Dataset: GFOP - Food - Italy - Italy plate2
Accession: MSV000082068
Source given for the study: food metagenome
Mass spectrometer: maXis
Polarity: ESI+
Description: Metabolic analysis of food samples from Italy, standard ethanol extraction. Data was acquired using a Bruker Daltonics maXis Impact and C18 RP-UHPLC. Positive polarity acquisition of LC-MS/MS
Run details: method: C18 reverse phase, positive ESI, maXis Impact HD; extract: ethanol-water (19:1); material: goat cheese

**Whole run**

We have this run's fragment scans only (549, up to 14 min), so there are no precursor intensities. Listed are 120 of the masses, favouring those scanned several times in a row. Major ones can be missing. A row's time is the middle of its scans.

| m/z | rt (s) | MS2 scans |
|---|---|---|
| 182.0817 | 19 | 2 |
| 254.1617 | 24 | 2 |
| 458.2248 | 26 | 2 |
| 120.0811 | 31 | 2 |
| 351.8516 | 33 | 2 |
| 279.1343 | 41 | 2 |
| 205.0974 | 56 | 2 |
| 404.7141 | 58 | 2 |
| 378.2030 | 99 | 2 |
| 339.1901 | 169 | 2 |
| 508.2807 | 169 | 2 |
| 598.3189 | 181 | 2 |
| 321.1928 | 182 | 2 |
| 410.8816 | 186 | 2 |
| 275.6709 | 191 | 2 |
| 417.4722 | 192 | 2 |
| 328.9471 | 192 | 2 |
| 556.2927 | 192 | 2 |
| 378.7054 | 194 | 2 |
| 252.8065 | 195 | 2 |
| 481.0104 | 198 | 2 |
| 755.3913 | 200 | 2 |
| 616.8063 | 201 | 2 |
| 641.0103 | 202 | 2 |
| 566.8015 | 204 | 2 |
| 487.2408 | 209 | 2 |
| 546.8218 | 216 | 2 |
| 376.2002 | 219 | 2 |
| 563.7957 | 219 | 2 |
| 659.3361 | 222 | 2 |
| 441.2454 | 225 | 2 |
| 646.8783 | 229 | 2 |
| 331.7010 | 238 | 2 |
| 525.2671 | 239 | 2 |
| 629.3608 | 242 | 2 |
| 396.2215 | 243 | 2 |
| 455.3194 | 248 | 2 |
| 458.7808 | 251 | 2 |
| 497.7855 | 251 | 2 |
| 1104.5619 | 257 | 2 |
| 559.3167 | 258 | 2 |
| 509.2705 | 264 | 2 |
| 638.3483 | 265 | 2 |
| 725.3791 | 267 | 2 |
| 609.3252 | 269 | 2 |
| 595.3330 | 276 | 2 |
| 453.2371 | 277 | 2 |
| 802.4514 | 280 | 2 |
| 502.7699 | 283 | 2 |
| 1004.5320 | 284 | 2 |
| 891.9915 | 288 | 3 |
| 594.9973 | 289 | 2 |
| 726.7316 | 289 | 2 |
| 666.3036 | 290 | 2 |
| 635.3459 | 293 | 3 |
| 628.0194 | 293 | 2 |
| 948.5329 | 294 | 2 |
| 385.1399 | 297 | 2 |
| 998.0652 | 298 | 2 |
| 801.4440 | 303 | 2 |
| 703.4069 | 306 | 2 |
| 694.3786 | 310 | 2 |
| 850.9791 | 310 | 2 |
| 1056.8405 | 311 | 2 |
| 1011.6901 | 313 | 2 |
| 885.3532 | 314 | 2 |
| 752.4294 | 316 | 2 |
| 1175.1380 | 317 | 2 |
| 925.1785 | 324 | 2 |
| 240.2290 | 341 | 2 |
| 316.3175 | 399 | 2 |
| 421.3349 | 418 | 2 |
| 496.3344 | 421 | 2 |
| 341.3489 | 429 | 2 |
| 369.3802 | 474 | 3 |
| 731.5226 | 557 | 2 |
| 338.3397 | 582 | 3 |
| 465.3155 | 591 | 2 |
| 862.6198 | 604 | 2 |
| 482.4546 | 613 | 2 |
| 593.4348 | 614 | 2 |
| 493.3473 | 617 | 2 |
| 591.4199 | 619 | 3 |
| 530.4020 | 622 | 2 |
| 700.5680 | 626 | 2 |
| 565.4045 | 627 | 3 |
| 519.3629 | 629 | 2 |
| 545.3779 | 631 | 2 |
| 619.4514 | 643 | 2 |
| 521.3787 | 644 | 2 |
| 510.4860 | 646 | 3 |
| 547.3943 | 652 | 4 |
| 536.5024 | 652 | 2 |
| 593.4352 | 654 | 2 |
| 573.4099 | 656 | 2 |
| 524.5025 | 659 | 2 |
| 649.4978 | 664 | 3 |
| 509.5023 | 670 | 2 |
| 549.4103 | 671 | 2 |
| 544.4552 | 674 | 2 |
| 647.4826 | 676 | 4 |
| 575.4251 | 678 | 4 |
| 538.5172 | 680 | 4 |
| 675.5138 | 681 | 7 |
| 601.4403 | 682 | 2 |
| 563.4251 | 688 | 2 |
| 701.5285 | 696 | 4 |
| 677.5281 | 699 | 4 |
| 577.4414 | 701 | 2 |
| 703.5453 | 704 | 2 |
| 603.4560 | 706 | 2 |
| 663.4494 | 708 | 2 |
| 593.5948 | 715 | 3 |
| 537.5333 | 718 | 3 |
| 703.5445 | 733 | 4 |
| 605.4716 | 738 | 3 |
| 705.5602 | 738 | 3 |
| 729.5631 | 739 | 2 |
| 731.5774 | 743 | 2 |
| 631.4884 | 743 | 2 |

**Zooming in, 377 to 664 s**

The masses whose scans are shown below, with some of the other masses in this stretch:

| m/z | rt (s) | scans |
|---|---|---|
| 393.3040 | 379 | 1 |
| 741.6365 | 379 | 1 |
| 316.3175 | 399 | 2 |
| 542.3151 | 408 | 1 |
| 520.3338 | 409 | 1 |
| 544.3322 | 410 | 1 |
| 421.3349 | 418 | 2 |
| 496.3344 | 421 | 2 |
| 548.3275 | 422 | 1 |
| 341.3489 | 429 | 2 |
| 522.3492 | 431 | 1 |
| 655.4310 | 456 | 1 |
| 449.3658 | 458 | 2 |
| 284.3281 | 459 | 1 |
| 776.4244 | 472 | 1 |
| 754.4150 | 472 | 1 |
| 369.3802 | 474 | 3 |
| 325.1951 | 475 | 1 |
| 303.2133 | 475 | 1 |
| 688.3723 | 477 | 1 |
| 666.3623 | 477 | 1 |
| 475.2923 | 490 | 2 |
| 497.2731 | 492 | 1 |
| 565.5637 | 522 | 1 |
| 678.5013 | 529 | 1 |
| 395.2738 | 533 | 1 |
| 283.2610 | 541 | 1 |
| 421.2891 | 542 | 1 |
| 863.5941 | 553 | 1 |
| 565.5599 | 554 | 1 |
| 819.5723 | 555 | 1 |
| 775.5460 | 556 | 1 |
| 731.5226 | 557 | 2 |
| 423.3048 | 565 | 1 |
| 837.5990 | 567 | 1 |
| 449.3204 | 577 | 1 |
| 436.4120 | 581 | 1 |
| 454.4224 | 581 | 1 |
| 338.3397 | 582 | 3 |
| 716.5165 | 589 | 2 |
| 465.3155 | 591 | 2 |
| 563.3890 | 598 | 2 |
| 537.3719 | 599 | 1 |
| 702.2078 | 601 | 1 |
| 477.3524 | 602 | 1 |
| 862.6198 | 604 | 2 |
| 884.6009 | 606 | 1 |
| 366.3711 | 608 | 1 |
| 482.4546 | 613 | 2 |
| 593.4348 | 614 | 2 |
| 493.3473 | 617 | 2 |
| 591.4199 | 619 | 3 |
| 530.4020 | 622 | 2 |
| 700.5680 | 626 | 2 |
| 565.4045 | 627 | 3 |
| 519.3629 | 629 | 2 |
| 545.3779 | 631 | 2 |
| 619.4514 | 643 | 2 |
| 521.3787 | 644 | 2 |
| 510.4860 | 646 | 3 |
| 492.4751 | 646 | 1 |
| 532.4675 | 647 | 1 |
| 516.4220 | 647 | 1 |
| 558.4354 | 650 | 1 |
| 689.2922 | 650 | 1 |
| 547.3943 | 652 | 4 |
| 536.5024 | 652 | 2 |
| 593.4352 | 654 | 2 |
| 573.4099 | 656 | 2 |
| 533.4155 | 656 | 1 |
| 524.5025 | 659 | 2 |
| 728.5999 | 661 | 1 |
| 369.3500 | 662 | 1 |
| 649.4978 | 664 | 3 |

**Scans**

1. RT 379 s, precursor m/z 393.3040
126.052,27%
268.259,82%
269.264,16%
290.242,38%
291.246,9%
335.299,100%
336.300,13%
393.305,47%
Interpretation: Likely Myristamidopropyl betaine, CCCCCCCCCCCCCC(=O)NCCC[N+](C)(C)CC(=O)[O-] or a close isomer (C21H42N2O3, [M+Na]+). Confidence 0.72.
Peaks:
  126.052: C4H9NNaO2+
  290.242: C17H33NNaO+
  335.299: C19H40N2NaO+
  393.305: C21H42N2NaO3+ (precursor)

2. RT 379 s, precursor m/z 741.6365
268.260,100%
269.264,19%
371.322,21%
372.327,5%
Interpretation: Appears at about the same time as scan 1, and the two masses fit one molecule, C21H42N2O3, as [M+Na]+ there and [2M+H]+ here. So this ion is probably C42H85N4O6+.
Peaks:
  268.260: C17H34NO+
  371.322: C21H43N2O3+

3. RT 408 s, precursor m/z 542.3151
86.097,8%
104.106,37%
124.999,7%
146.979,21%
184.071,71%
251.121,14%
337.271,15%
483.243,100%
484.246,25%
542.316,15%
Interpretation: Likely the lipid LPC 18:2 (C26H50NO7P, [M+Na]+). A better scan would help confirm this. Confidence 0.71.
Peaks:
  86.097: C5H12N+
  104.106: C5H14NO+
  483.243: C23H41NaO7P+
  542.316: C26H50NNaO7P+ (precursor)

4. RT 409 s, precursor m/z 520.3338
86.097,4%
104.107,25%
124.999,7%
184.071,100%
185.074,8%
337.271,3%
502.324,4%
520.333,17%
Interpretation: Appears at about the same time as scan 3, and the two masses fit one molecule, C26H50NO7P, as [M+Na]+ there and [M+H]+ here. Tentatively the lipid LPC 18:2 (C26H50NO7P, [M+H]+). Confidence 0.67.
Peaks:
  104.107: C5H14NO+
  124.999: C2H6O4P+
  184.071: C5H15NO4P+
  520.333: C26H51NO7P+ (precursor)

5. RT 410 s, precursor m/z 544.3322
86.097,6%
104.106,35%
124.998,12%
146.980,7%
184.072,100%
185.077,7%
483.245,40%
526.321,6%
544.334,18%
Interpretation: Likely the lipid LPC 20:4 (C28H50NO7P, [M+H]+). Confidence 0.73.
Peaks:
  86.097: C5H12N+
  104.106: C5H14NO+
  124.998: C2H6O4P+
  184.072: C5H15NO4P+
  544.334: C28H51NO7P+ (precursor)

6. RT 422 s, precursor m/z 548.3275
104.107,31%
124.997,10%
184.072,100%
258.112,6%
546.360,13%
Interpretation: Ion formula probably C27H51NO8P+.
Peaks:
  104.107: C5H14NO+
  184.072: C5H15NO4P+

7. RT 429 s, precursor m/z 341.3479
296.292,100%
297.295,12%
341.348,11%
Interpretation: Ion C21H45N2O+, likely [M+H]+ of C21H44N2O; structure open. Confidence 0.96. Class: Fatty Acyls.
Chance of each structure for C21H44N2O [M+H]+:
  N-[3-(dimethylamino)propyl]hexadecanamide, CCCCCCCCCCCCCCCC(=O)NCCCN(C)C: 0.46
  N-[2-(dimethylamino)ethyl]heptadecanamide, CCCCCCCCCCCCCCCCC(=O)NCCN(C)C: 0.05
  not listed: 0.49
Peaks:
  296.292: C19H38NO+

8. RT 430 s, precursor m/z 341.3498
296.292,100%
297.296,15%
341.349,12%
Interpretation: Likely N-[3-(dimethylamino)propyl]hexadecanamide, CCCCCCCCCCCCCCCC(=O)NCCCN(C)C or a close isomer (C21H44N2O, [M+H]+). Confidence 0.74. Class: Fatty Acyls.
Peaks:
  296.292: C19H38NO+
  341.349: C21H45N2O+ (precursor)

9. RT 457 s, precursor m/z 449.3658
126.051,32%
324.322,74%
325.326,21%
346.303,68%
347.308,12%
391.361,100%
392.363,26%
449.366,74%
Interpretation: Tentatively carboxymethyl-dimethyl-[3-(octadecanoylamino)propyl]azanium, CCCCCCCCCCCCCCCCCC(=O)NCCC[N+](C)(C)CC(=O)[O-] or a related isomer (C25H50N2O3, [M+Na]+). Confidence 0.55.
Peaks:
  126.051: C4H9NNaO2+
  324.322: C21H42NO+
  391.361: C23H48N2NaO+
  449.366: C25H50N2NaO3+ (precursor)

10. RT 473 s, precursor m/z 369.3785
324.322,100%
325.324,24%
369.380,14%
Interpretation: Likely Stearamidopropyl dimethylamine, CCCCCCCCCCCCCCCCCC(=O)NCCCN(C)C or a close isomer (C23H48N2O, [M+H]+). Confidence 0.72. Class: Fatty Acyls. A better scan would help confirm this.
Peaks:
  324.322: C21H42NO+
  369.380: C23H49N2O+ (precursor)

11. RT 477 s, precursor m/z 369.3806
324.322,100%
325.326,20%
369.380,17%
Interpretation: Likely Stearamidopropyl dimethylamine, CCCCCCCCCCCCCCCCCC(=O)NCCCN(C)C or a close isomer (C23H48N2O, [M+H]+). Confidence 0.80. Class: Fatty Acyls.
Peaks:
  324.322: C21H42NO+
  369.380: C23H49N2O+ (precursor)

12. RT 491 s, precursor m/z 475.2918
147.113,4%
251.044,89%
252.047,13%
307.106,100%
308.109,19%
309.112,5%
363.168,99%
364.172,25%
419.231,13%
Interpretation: Tentatively bis(2,4-ditert-butylphenyl) hydrogen phosphate, CC(C)(C)c1ccc(OP(=O)(O)Oc2ccc(C(C)(C)C)cc2C(C)(C)C)c(C(C)(C)C)c1 (C28H43O4P, [M+H]+). Confidence 0.58.
Chance of each structure for C28H43O4P [M+H]+:
  bis(2,4-ditert-butylphenyl) hydrogen phosphate, CC(C)(C)c1ccc(OP(=O)(O)Oc2ccc(C(C)(C)C)cc2C(C)(C)C)c(C(C)(C)C)c1: 0.58
  not listed: 0.42
Peaks:
  251.044: C12H12O4P+
  307.106: C16H20O4P+
  363.168: C20H28O4P+
  419.231: C24H36O4P+

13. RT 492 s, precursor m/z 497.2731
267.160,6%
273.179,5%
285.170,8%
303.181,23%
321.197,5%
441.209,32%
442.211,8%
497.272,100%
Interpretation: Elutes with scan 12, and the two masses fit one molecule, C28H43O4P, as [M+H]+ there and [M+Na]+ here. The ion is then C28H43NaO4P+.

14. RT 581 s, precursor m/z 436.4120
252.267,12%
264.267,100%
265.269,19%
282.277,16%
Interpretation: Likely the lipid Cer 28:1;O2 (C28H55NO3, [M+H-H2O]+). Confidence 0.73.
Peaks:
  252.267: C17H34N+
  264.267: C18H34N+
  282.277: C18H36NO+

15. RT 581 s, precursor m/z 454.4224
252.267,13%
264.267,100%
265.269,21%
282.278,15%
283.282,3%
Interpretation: Comes out with scan 14, and the two masses fit one molecule, C28H55NO3, as [M+H-H2O]+ there and [M+H]+ here. Tentatively the lipid Cer 28:1;O2 (C28H55NO3, [M+H]+). Confidence 0.62.
Peaks:
  252.267: C17H34N+
  264.267: C18H34N+
  282.278: C18H36NO+

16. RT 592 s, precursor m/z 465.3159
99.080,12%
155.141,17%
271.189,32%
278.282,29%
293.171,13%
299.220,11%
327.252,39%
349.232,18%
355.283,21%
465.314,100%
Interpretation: Ion formula probably C25H46NaO6+.
Peaks:
  99.080: C6H11O+
  155.141: C10H19O+
  293.171: C15H26NaO4+
  349.232: C19H34NaO4+
  465.314: C25H46NaO6+ (precursor)

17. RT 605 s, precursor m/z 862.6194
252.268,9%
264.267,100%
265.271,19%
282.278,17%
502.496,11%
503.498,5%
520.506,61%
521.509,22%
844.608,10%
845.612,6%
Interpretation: Likely the lipid Hex2Cer 34:1;O2 (C46H87NO13, [M+H]+). Confidence 0.71.
Peaks:
  252.268: C17H34N+
  264.267: C18H34N+
  282.278: C18H36NO+
  502.496: C34H64NO+
  520.506: C34H66NO2+
  844.608: C46H86NO12+

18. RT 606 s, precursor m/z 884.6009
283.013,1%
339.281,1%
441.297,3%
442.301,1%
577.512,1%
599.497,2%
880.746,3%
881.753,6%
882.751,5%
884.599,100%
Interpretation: Elutes with scan 17, and together they fit one molecule, C46H87NO13, as [M+H]+ there and [M+Na]+ here. That would make the ion C46H87NNaO13+.

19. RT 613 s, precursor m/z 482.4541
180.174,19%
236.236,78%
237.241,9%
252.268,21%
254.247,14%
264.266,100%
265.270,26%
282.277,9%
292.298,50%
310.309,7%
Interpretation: Ion C30H60NO3+, likely [M+H]+ of C30H59NO3; structure open. Confidence 0.92. Class: Sphingolipids. A better scan would help confirm this.
Peaks:
  180.174: C12H22N+
  236.236: C16H30N+
  252.268: C17H34N+
  254.247: C16H32NO+
  264.266: C18H34N+
  282.277: C18H36NO+
  292.298: C20H38N+
  310.309: C20H40NO+

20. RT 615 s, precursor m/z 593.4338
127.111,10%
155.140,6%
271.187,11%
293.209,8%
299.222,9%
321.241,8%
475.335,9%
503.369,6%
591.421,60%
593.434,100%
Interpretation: Ion formula probably C33H62NaO7+.

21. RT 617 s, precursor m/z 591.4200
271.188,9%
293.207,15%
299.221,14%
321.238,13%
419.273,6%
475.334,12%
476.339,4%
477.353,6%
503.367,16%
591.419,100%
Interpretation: Ion C33H60NaO7+, likely [M+Na]+ of C33H60O7; structure open. Confidence 0.71.
Peaks:
  293.207: C16H30NaO3+
  321.238: C18H34NaO3+
  419.273: C23H40NaO5+
  475.334: C27H48NaO5+

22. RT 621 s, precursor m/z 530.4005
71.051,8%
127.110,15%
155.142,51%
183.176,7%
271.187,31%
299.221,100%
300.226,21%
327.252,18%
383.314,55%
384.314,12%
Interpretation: Ion formula probably C29H56NO7+.
Peaks:
  71.051: C4H7O+
  127.110: C8H15O+
  155.142: C10H19O+
  271.187: C15H27O4+
  299.221: C17H31O4+
  327.252: C19H35O4+
  383.314: C23H43O4+
  384.314: C22H42NO4+

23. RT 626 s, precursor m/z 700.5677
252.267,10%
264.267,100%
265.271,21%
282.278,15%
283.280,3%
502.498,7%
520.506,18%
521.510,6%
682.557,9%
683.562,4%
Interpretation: Likely the lipid HexCer 34:1;O2 (C40H77NO8, [M+H]+). Confidence 0.82.
Peaks:
  252.267: C17H34N+
  264.267: C18H34N+
  282.278: C18H36NO+
  502.498: C34H64NO+
  520.506: C34H66NO2+
  682.557: C40H76NO7+

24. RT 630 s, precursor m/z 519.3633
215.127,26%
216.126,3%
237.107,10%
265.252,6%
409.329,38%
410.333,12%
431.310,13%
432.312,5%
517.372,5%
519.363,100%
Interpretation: Ion formula probably C29H52NaO6+.
Peaks:
  237.107: C11H18NaO4+
  519.363: C29H52NaO6+ (precursor)

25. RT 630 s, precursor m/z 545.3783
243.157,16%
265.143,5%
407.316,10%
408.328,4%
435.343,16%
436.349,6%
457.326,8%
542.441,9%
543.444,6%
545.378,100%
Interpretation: Ion formula probably C31H54NaO6+.

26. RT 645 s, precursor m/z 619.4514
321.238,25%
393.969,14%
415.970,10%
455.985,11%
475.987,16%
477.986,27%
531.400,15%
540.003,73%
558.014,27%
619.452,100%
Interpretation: Ion formula probably C35H64NaO7+. Much of the strong signal is not assigned to this ion.

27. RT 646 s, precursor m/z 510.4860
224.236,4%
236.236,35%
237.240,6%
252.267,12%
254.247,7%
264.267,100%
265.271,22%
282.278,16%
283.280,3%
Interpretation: Tentatively the lipid Cer 32:1;O2 (C32H63NO3, [M+H]+). Confidence 0.60.
Peaks:
  236.236: C16H30N+
  252.267: C17H34N+
  254.247: C16H32NO+
  264.267: C18H34N+
  282.278: C18H36NO+

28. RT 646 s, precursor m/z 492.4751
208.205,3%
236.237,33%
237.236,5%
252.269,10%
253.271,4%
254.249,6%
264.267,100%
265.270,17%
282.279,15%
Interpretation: Comes out with scan 27, and the two masses fit one molecule, C32H63NO3, as [M+H]+ there and [M+H-H2O]+ here. Tentatively the lipid Cer 32:1;O2 (C32H63NO3, [M+H-H2O]+). Confidence 0.67.
Peaks:
  236.237: C16H30N+
  252.269: C17H34N+
  254.249: C16H32NO+
  264.267: C18H34N+
  282.279: C18H36NO+

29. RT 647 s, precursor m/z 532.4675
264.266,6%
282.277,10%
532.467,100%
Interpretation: Appears at about the same time as scan 27, and together they fit one molecule, C32H63NO3, as [M+H]+ there and [M+Na]+ here. Tentatively the lipid Cer 32:1;O2 (C32H63NO3, [M+Na]+). Another ion of the same compound would help confirm this. Confidence 0.64.
Peaks:
  282.277: C18H36NO+
  532.467: C32H63NNaO3+ (precursor)

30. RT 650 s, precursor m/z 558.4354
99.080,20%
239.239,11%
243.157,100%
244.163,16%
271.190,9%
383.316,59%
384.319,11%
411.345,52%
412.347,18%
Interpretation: Ion formula probably C31H60NO7+.
Peaks:
  99.080: C6H11O+
  239.239: C16H31O+
  243.157: C13H23O4+
  271.190: C15H27O4+
  383.316: C23H43O4+
  411.345: C25H47O4+

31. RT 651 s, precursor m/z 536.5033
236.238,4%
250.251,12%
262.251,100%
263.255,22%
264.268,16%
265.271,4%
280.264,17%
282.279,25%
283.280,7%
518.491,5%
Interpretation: Tentatively the lipid Cer 34:2;O2 (C34H65NO3, [M+H]+). Confidence 0.53.
Peaks:
  236.238: C16H30N+
  250.251: C17H32N+
  262.251: C18H32N+
  264.268: C18H34N+
  280.264: C18H34NO+
  282.279: C18H36NO+
  518.491: C34H64NO2+

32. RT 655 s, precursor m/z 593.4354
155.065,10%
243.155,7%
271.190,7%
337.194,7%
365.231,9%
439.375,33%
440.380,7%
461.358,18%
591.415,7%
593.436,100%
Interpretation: Ion formula probably C33H62NaO7+.
Peaks:
  243.155: C11H24NaO4+
  365.231: C19H34NaO5+
  461.358: C27H50NaO4+
  593.436: C33H62NaO7+ (precursor)

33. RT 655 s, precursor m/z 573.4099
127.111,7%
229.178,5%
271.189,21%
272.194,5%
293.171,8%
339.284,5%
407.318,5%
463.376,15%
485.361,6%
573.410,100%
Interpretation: Ion formula probably C33H58NaO6+.
Peaks:
  127.111: C8H15O+
  229.178: C13H25O3+
  339.284: C19H40NaO3+
  407.318: C25H43O4+
  573.410: C33H58NaO6+ (precursor)

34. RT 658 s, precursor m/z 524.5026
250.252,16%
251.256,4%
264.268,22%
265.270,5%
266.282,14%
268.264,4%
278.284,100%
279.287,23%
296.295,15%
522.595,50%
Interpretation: Tentatively the lipid Cer 33:1;O2 (C33H65NO3, [M+H]+). Confidence 0.55.
Peaks:
  250.252: C17H32N+
  264.268: C18H34N+
  266.282: C18H36N+
  268.264: C17H34NO+
  278.284: C19H36N+
  296.295: C19H38NO+

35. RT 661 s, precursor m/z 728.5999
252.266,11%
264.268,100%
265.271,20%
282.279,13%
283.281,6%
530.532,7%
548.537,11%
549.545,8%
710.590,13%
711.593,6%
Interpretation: Tentatively the lipid HexCer 36:1;O2 (C42H81NO8, [M+H]+). Confidence 0.62.
Peaks:
  252.266: C17H34N+
  264.268: C18H34N+
  282.279: C18H36NO+
  530.532: C36H68NO+
  548.537: C36H70NO2+
  710.590: C42H80NO7+

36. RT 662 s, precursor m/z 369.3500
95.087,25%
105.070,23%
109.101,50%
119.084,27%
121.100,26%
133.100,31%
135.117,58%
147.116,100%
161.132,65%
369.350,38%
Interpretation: Ion C27H45+, likely [M+H-2H2O]+ of C27H48O2; structure open. Confidence 0.84.
Chance of each structure for C27H48O2 [M+H-2H2O]+:
  5-beta-cholestan-3-beta,6-beta-diol, CC(C)CCCC(C)C1CCC2C3CC(O)C4CC(O)CCC4(C)C3CCC12C: 0.13
  CC(C)CCCC(C)C1CCC2C3CCC4CC(O)CC(O)C4(C)C3CCC12C: 0.06
  5beta-cholestane-3alpha,7alpha-diol, CC(C)CCCC(C)C1CCC2C3C(O)CC4CC(O)CCC4(C)C3CCC12C: 0.05
  5alpha-Hydroxycholesterol, CC(C)CCCC(C)C1CCC2C3CCC4(O)CC(O)CCC4(C)C3CCC12C: 0.05
  not listed: 0.71
Peaks:
  95.087: C7H11+
  105.070: C8H9+
  109.101: C8H13+
  119.084: C9H11+
  121.100: C9H13+
  133.100: C10H13+
  135.117: C10H15+
  147.116: C11H15+
  161.132: C12H17+
  369.350: C27H45+ (precursor)

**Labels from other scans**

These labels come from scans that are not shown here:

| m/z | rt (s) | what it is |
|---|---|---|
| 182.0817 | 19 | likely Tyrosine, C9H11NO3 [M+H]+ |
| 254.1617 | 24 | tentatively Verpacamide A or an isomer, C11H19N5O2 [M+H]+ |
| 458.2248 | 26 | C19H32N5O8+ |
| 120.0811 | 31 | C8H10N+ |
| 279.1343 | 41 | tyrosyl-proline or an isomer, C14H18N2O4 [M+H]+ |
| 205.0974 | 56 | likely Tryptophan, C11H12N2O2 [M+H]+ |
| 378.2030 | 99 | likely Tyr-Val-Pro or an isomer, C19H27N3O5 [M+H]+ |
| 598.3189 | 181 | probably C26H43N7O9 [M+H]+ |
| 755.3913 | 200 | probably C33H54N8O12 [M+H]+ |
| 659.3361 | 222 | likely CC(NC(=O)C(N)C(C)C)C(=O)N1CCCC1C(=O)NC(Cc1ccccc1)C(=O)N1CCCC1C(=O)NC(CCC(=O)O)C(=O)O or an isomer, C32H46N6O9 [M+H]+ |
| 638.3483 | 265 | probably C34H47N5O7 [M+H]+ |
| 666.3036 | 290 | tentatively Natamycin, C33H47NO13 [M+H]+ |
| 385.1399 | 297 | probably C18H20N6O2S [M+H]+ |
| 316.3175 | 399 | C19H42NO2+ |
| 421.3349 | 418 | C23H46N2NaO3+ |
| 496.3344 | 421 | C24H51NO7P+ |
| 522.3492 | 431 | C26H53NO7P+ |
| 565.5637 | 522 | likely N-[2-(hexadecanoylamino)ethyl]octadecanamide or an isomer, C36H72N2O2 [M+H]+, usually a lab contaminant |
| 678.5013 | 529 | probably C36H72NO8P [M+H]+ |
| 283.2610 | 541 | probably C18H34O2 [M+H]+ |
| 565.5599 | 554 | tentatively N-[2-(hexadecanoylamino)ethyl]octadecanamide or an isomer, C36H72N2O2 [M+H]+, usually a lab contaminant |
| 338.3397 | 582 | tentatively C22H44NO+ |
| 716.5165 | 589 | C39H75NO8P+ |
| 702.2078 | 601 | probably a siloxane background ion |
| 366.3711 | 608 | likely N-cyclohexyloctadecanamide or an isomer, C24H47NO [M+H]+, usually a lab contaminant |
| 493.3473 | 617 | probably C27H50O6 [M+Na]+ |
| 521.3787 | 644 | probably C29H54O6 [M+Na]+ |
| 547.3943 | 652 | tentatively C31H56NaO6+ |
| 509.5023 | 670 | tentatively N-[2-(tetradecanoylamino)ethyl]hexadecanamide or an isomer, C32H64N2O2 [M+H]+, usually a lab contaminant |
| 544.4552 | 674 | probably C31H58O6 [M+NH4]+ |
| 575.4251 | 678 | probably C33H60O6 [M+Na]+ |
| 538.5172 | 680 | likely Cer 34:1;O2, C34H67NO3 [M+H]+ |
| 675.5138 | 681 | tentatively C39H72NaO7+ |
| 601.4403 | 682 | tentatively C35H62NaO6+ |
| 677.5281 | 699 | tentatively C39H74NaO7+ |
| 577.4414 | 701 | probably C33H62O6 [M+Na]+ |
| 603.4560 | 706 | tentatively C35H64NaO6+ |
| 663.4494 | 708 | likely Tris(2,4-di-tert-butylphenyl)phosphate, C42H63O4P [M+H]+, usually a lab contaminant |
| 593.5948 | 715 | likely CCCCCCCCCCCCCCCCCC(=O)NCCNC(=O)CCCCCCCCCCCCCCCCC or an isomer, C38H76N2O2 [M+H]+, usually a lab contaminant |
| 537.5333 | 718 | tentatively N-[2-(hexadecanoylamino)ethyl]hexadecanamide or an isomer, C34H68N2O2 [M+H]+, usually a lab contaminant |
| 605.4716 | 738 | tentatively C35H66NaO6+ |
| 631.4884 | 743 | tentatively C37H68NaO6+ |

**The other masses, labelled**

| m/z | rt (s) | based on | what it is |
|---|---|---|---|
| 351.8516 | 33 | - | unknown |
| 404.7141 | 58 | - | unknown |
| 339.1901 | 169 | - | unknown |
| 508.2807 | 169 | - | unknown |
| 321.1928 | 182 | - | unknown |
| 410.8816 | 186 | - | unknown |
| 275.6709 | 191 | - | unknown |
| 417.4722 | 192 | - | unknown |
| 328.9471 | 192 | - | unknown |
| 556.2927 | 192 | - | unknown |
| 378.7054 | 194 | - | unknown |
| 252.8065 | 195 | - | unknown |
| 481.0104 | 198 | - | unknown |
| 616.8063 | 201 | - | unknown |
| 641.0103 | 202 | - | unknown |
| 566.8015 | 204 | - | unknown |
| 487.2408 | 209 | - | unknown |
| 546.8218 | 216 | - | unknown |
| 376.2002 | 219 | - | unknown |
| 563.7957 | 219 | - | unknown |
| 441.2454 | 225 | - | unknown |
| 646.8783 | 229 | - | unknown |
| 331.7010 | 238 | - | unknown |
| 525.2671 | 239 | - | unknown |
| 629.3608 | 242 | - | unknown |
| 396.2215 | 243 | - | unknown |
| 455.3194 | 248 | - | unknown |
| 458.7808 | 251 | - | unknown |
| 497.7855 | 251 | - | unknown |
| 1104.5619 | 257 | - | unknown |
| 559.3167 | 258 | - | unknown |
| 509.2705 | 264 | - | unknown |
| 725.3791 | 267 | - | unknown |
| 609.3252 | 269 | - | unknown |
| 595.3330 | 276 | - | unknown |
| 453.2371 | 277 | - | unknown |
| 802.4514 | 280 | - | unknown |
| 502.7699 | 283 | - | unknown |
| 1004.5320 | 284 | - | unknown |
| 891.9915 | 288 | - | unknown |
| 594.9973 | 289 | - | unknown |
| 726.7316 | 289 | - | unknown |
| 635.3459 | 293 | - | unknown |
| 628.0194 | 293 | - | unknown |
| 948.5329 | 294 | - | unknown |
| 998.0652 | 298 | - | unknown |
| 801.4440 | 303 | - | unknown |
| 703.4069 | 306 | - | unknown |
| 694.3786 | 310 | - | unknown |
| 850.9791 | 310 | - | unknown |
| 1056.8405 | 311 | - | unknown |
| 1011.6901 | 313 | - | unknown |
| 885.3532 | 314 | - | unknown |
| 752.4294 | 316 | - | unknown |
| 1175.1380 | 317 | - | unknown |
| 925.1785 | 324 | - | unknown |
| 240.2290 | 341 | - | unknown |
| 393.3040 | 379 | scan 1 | likely Myristamidopropyl betaine or an isomer, C21H42N2O3 [M+Na]+, usually a lab contaminant |
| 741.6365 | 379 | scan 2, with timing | probably [2M+H]+ of the molecule that gives 393.3040 (likely Myristamidopropyl betaine or an isomer), usually a lab contaminant |
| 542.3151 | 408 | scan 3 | likely LPC 18:2, C26H50NO7P [M+Na]+ |
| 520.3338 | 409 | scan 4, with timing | probably [M+H]+ of the molecule that gives 542.3151 (likely LPC 18:2) |
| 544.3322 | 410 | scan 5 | likely LPC 20:4, C28H50NO7P [M+H]+ |
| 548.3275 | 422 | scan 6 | tentatively C27H51NO8P+ |
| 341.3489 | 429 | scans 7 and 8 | likely N-[3-(dimethylamino)propyl]hexadecanamide or an isomer, C21H44N2O [M+H]+, usually a lab contaminant |
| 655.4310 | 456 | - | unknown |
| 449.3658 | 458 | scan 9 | tentatively carboxymethyl-dimethyl-[3-(octadecanoylamino)propyl]azanium or an isomer, C25H50N2O3 [M+Na]+, usually a lab contaminant |
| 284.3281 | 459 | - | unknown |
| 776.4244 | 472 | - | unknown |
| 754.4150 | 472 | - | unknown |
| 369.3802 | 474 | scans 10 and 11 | likely Stearamidopropyl dimethylamine or an isomer, C23H48N2O [M+H]+, usually a lab contaminant |
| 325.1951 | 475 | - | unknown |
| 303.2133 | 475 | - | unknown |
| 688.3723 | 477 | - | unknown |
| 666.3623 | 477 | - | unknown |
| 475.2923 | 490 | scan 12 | tentatively bis(2,4-ditert-butylphenyl) hydrogen phosphate, C28H43O4P [M+H]+, usually a lab contaminant |
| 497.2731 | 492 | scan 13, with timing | probably [M+Na]+ of the molecule that gives 475.2923 (C28H43O4P), usually a lab contaminant |
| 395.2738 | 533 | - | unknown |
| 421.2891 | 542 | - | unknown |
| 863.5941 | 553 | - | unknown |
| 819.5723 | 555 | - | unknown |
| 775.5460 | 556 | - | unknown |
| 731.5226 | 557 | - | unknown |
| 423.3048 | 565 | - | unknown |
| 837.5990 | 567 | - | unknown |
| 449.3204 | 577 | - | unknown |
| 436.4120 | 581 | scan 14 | likely Cer 28:1;O2, C28H55NO3 [M+H-H2O]+ |
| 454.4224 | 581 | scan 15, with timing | probably [M+H]+ of the molecule that gives 436.4120 (likely Cer 28:1;O2) |
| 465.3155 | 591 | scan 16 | tentatively C25H46NaO6+ |
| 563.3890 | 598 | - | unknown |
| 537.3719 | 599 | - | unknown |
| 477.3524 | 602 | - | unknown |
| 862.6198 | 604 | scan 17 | likely Hex2Cer 34:1;O2, C46H87NO13 [M+H]+ |
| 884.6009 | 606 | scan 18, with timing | probably [M+Na]+ of the molecule that gives 862.6198 (likely Hex2Cer 34:1;O2) |
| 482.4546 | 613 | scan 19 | probably C30H59NO3 [M+H]+ |
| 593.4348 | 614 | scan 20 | tentatively C33H62NaO7+ |
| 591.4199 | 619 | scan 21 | probably C33H60O7 [M+Na]+ |
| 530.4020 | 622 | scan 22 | tentatively C29H56NO7+ |
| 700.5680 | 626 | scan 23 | likely HexCer 34:1;O2, C40H77NO8 [M+H]+ |
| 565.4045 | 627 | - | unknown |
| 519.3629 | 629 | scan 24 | tentatively C29H52NaO6+ |
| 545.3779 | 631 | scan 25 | tentatively C31H54NaO6+ |
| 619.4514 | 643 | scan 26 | tentatively C35H64NaO7+ (the spectrum may be mixed) |
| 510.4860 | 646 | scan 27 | tentatively Cer 32:1;O2, C32H63NO3 [M+H]+ |
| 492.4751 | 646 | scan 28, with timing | probably [M+H-H2O]+ of the molecule that gives 510.4860 (tentatively Cer 32:1;O2) |
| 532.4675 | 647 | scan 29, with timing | probably [M+Na]+ of the molecule that gives 510.4860 (tentatively Cer 32:1;O2) |
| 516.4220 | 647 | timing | probably [M+NH4]+ of the molecule that gives 521.3787 (C29H54O6) |
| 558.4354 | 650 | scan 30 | tentatively C31H60NO7+ |
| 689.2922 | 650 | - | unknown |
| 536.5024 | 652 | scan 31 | tentatively Cer 34:2;O2, C34H65NO3 [M+H]+ |
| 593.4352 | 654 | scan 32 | tentatively C33H62NaO7+ |
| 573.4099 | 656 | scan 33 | tentatively C33H58NaO6+ |
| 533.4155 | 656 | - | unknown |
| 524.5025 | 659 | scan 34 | tentatively Cer 33:1;O2, C33H65NO3 [M+H]+ |
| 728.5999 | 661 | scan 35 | tentatively HexCer 36:1;O2, C42H81NO8 [M+H]+ |
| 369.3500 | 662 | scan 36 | probably C27H48O2 [M+H-2H2O]+ |
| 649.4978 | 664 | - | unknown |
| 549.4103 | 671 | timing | probably [M+Na]+ of the molecule that gives 544.4552 (C31H58O6) |
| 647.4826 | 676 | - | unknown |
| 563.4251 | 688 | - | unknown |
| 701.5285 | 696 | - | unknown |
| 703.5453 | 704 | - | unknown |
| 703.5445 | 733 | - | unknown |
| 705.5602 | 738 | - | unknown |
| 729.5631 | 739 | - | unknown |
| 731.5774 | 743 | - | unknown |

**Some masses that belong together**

- At 379 s, 2 masses probably come from one molecule, likely Myristamidopropyl betaine or an isomer (C21H42N2O3), usually a lab contaminant: 393.3040 [M+Na]+ and 741.6365 [2M+H]+.
- At 408 s, 2 masses probably come from one molecule, likely LPC 18:2 (C26H50NO7P): 542.3151 [M+Na]+ and 520.3338 [M+H]+.
- At 490 s, 2 masses probably come from one molecule, tentatively bis(2,4-ditert-butylphenyl) hydrogen phosphate (C28H43O4P), usually a lab contaminant: 475.2923 [M+H]+ and 497.2731 [M+Na]+.
- At 581 s, 2 masses probably come from one molecule, likely Cer 28:1;O2 (C28H55NO3): 436.4120 [M+H-H2O]+ and 454.4224 [M+H]+.
- At 604 s, 2 masses probably come from one molecule, likely Hex2Cer 34:1;O2 (C46H87NO13): 862.6198 [M+H]+ and 884.6009 [M+Na]+.
- At 644 s, 2 masses probably come from one molecule, C29H54O6: 521.3787 [M+Na]+ and 516.4220 [M+NH4]+.
- At 646 s, 3 masses probably come from one molecule, tentatively Cer 32:1;O2 (C32H63NO3): 510.4860 [M+H]+, 532.4675 [M+Na]+ and 492.4751 [M+H-H2O]+.
- At 674 s, 2 masses probably come from one molecule, C31H58O6: 544.4552 [M+NH4]+ and 549.4103 [M+Na]+.